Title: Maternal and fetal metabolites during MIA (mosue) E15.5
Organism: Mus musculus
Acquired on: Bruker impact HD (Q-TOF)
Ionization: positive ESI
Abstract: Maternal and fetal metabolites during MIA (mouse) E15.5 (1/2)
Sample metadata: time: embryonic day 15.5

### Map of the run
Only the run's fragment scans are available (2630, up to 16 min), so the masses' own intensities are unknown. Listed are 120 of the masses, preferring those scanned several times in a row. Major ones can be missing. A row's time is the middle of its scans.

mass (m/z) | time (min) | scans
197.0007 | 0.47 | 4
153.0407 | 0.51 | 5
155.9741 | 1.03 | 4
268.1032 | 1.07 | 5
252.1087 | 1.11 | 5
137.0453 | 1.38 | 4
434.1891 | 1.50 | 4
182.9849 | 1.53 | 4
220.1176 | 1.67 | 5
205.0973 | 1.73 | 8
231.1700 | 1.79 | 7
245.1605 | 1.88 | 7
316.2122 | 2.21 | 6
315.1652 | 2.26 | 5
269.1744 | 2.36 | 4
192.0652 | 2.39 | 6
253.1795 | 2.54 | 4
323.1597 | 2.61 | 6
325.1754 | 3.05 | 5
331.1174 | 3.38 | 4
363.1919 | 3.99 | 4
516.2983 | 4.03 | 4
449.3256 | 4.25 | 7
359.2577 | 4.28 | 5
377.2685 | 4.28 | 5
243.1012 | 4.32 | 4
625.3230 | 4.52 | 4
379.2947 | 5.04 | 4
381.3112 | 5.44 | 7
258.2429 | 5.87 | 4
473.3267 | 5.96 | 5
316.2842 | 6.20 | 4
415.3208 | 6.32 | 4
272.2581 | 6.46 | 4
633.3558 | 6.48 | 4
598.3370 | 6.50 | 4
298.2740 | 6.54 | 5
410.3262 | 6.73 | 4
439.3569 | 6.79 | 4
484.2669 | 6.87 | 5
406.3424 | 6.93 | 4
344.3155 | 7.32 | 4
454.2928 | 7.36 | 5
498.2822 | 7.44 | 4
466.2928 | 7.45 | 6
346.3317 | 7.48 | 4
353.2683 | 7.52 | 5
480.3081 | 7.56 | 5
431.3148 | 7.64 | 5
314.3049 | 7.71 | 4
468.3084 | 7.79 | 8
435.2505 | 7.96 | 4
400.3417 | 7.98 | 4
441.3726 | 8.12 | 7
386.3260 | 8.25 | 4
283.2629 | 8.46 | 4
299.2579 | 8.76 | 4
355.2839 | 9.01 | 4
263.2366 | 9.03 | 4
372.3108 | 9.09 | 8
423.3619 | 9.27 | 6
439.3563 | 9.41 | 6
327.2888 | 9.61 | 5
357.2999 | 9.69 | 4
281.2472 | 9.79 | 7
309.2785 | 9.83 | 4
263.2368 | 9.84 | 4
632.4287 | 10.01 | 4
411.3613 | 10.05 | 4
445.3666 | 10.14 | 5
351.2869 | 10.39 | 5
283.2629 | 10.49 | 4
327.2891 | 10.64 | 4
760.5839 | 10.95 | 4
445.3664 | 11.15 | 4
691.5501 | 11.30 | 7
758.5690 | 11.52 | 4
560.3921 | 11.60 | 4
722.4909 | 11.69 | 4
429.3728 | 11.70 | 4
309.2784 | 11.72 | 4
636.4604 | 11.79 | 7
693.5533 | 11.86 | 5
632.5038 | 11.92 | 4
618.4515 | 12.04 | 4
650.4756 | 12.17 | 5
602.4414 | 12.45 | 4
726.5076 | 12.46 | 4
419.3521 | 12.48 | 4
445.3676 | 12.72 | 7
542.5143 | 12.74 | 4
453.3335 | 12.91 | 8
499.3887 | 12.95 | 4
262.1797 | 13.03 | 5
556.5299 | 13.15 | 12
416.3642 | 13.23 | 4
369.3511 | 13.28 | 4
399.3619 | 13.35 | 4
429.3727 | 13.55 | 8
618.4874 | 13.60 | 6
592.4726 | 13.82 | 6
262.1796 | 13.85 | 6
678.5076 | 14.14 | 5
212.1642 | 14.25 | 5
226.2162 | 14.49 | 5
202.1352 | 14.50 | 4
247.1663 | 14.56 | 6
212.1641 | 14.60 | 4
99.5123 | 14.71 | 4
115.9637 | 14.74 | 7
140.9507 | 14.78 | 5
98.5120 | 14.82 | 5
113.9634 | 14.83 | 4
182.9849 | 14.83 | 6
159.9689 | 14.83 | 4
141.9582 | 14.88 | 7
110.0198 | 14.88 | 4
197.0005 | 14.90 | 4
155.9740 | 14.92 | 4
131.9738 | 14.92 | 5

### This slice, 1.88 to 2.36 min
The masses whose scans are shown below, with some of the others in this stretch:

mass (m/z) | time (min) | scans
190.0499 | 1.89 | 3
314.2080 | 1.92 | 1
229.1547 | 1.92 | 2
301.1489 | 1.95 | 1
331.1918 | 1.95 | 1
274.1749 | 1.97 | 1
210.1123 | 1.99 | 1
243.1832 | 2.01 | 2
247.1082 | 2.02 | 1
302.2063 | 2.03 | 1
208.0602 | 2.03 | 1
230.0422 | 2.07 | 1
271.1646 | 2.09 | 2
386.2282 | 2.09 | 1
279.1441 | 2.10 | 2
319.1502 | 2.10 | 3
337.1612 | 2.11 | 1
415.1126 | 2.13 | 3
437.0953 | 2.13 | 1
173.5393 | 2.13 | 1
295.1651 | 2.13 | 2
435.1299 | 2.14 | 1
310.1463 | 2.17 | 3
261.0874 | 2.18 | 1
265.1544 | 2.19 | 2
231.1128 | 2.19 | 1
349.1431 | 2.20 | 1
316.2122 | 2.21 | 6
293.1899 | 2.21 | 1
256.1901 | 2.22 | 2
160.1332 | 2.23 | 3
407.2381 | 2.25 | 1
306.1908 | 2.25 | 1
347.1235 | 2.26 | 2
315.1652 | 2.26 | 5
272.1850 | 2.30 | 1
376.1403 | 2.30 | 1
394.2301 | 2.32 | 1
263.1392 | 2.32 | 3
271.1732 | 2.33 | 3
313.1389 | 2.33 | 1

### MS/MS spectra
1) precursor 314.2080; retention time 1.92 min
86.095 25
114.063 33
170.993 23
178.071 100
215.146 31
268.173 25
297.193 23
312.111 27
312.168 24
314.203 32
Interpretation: No annotation.

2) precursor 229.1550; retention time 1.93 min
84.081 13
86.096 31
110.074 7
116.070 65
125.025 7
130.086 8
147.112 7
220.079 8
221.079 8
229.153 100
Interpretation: Ion C11H21N2O3+, likely [M+H]+ of C11H20N2O3; structure open. Likely class: Carboxylic acids and derivatives.
Possible structures for C11H20N2O3 [M+H]+ (probability): H-Ile-Pro-OH, CCC(C)C(N)C(=O)N1CCCC1C(=O)O, p=0.06; Leucylproline, CC(C)CC(N)C(=O)N1CCCC1C(=O)O, p=0.05; something else, p=0.89

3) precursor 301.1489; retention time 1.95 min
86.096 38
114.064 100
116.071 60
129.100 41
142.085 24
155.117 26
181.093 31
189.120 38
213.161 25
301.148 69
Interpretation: Small ions: 86.096 C5H12N+. Often a marker: 86.096 (leucine or isoleucine immonium); isomers are possible.

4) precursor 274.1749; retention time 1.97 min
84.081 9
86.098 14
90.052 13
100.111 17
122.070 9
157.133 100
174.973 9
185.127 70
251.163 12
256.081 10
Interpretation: Small ions: 157.133 C8H17N2O+, 100.111 C6H14N+.

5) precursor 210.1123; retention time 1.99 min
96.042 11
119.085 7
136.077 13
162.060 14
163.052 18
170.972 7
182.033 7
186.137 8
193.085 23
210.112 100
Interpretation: Losses from the precursor: NH3 to 193.085. The ion is C11H16NO3+.

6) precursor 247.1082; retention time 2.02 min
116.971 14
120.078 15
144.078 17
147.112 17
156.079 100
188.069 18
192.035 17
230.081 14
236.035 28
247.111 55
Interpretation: Losses from the precursor: NH3 to 230.081.

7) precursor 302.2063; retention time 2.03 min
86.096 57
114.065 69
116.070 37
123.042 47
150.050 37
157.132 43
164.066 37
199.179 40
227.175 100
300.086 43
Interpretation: Losses from the precursor: C2H5NO2 to 227.175. Small ions: 116.070 C5H10NO2+.

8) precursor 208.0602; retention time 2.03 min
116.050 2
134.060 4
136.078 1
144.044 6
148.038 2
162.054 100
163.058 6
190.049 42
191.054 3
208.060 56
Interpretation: Ion C10H10NO4+, likely [M+H]+ of C10H9NO4; structure open.
Possible structures for C10H9NO4 [M+H]+ (probability): 2-(6-hydroxy-2-oxo-1,3-dihydroindol-3-yl)acetic acid, O=C(O)CC1C(=O)Nc2cc(O)ccc21, p=0.08; 2-(7-hydroxy-2-oxo-1,3-dihydroindol-3-yl)acetic acid, O=C(O)CC1C(=O)Nc2c(O)cccc21, p=0.07; 2-(5-hydroxy-2-oxo-1,3-dihydroindol-3-yl)acetic acid, O=C(O)CC1C(=O)Nc2ccc(O)cc21 (in silico), p=0.05; something else, p=0.80

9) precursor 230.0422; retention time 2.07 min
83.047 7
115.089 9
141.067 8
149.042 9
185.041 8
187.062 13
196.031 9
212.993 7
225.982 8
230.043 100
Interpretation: Appears at about the same time as scan 8, and together they fit one molecule, C10H9NO4, as [M+H]+ there and [M+Na]+ here. So this ion is probably C10H9NNaO4+.

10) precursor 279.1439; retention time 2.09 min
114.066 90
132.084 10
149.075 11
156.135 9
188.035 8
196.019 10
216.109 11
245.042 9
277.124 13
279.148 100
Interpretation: Small ions: 114.066 C4H8N3O+. Formula candidates: C13H19N4O3+ 0.10.

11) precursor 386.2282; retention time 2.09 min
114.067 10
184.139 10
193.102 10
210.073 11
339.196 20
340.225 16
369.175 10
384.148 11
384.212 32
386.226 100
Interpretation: Unassigned.

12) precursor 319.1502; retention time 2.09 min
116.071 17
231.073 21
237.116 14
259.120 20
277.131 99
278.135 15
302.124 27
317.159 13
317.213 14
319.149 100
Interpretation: Losses from the precursor: NH3 to 302.124, C8H13NO5 to 116.071. Small ions: 116.071 C5H10NO2+.

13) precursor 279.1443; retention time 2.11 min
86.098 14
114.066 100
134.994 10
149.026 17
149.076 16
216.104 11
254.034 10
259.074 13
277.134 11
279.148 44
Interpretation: Small ions: 114.066 C4H8N3O+.

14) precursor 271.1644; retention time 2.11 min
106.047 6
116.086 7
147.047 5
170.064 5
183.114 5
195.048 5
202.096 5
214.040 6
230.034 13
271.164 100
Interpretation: No annotation.

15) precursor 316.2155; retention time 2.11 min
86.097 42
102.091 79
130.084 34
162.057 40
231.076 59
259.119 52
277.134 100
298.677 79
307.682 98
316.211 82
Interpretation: Small ions: 86.097 C5H12N+. Often a marker: 86.097 (leucine or isoleucine immonium); isomers are possible.

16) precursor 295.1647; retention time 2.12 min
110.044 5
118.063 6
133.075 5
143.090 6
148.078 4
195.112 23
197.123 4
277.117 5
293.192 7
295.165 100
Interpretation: Best ion formula, uncertain: C15H23N2O4+.

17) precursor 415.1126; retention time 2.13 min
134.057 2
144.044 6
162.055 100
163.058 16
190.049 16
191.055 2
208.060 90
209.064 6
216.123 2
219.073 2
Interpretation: The ion is C20H19N2O8+.

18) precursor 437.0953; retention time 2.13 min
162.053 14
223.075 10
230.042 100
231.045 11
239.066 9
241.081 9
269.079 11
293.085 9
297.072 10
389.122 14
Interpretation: The ion is C20H18N2NaO8+. This ion alone may not settle the call.

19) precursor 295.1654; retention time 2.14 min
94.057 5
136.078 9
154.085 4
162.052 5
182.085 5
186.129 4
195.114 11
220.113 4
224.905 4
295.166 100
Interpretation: Unassigned.

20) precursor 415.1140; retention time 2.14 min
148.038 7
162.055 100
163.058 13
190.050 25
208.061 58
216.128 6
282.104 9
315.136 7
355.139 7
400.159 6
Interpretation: The ion is C20H19N2O8+. A better scan would help confirm this.

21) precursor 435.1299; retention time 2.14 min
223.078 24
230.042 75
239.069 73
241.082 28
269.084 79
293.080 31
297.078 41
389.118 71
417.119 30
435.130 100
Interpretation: Losses from the precursor: H2O to 417.119.

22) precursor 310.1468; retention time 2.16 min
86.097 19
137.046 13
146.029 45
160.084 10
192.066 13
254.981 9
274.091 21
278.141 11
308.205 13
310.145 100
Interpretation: Small ions: 86.097 C5H12N+. Often a marker: 86.097 (leucine or isoleucine immonium); isomers are possible.

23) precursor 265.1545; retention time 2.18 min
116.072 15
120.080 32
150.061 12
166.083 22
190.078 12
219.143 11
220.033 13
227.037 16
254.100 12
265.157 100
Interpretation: No confident match or formula.

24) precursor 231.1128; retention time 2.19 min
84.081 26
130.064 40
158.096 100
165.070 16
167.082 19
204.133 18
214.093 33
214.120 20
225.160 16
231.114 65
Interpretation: Small ions: 165.070 C13H9+, 158.096 C11H12N+, 130.064 C9H8N+, 84.081 C5H10N+. Often a marker: 130.064 (indole methylene), 84.081 (lysine or pipecolate immonium); isomers are possible.

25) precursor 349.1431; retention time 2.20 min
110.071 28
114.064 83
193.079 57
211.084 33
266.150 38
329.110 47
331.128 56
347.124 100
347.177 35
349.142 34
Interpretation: Small ions: 110.071 C5H8N3+. Often a marker: 110.071 (histidine immonium); isomers are possible.

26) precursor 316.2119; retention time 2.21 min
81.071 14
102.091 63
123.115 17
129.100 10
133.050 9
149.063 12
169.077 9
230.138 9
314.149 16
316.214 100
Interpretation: Small ions: 133.050 C5H9O4+, 102.091 C5H12NO+.

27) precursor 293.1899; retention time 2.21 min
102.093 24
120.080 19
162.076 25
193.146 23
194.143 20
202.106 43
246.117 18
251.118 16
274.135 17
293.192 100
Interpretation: No confident match or formula.

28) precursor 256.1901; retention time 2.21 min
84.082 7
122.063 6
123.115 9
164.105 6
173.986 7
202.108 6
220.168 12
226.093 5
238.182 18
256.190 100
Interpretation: Losses from the precursor: 2 H2O to 220.168.

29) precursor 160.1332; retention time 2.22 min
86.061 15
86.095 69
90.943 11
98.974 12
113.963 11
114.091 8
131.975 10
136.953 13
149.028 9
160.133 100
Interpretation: Losses from the precursor: C2H6O to 114.091. Best ion formula, uncertain: C8H18NO2+.

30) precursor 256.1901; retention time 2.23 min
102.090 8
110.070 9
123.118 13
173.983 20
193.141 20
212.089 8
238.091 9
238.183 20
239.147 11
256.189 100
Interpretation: Unknown.

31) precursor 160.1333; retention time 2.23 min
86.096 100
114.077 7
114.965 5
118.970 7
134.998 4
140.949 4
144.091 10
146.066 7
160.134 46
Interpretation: Best ion formula, uncertain: C8H18NO2+.

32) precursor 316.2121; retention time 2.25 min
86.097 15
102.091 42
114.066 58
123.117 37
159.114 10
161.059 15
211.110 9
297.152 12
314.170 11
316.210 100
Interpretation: Small ions: 114.066 C4H8N3O+, 102.091 C5H12NO+, 86.097 C5H12N+. Often a marker: 86.097 (leucine or isoleucine immonium); isomers are possible.

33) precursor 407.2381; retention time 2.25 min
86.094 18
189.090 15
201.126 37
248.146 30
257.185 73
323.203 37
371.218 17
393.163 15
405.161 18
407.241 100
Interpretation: Losses from the precursor: 2 H2O to 371.218.

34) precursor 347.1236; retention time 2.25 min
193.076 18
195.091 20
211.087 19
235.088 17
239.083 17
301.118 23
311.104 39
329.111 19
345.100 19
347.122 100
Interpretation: Losses from the precursor: CH2O2 to 301.118. Best ion formula, uncertain: C17H19N2O6+.

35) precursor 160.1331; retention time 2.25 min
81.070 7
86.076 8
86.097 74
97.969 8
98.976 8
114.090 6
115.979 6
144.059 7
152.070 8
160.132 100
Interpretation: Best ion formula, uncertain: C8H18NO2+. A better scan would help confirm this.

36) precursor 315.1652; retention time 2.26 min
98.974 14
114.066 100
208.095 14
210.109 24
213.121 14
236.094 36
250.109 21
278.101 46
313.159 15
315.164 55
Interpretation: Small ions: 114.066 C4H8N3O+.

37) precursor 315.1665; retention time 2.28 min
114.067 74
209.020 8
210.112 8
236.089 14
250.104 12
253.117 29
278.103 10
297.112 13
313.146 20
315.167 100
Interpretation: Unassigned.

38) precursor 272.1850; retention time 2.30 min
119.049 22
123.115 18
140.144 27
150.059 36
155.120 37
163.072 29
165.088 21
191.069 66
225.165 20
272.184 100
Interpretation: Losses from the precursor: C5H8O4 to 140.144.

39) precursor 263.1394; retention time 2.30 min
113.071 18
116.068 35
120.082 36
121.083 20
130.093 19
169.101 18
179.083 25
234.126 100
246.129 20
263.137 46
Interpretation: Small ions: 169.101 C13H13+, 113.071 C5H9N2O+.

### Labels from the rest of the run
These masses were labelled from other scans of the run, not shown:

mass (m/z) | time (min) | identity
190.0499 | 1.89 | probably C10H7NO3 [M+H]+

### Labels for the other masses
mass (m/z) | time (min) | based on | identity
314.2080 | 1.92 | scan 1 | unknown
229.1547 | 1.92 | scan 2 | probably C11H20N2O3 [M+H]+
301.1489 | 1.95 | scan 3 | unknown
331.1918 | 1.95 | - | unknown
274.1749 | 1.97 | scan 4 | unknown
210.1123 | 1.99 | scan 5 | probably C11H16NO3+
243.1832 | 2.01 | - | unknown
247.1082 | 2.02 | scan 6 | unknown
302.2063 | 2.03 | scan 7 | unknown
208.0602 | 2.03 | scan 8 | probably C10H9NO4 [M+H]+
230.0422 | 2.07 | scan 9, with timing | probably [M+Na]+ of the molecule that gives 208.0602 (C10H9NO4)
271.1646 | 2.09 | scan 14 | unknown
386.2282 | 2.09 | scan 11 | unknown
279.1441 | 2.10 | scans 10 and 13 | unknown
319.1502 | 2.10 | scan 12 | unknown
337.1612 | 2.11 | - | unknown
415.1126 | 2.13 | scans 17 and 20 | C20H19N2O8+
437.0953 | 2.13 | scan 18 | probably C20H18N2NaO8+
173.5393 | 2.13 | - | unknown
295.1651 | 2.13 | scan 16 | tentatively C15H23N2O4+
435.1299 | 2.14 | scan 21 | unknown
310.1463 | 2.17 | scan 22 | unknown
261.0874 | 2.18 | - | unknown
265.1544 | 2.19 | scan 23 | unknown
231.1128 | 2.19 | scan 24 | unknown
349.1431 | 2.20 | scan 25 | unknown
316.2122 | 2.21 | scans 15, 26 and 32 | unknown
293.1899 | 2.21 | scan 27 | unknown
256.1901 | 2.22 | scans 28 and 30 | unknown
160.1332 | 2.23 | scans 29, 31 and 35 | tentatively C8H18NO2+
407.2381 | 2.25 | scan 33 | unknown
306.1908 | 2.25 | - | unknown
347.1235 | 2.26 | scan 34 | tentatively C17H19N2O6+
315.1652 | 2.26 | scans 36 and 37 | unknown
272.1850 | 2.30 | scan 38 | unknown
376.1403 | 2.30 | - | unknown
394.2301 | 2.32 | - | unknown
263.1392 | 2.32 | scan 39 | unknown
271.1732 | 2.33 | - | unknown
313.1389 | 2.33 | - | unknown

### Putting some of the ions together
- At 2.03 min, 2 masses probably come from one molecule, C10H9NO4: 208.0602 [M+H]+ and 230.0422 [M+Na]+.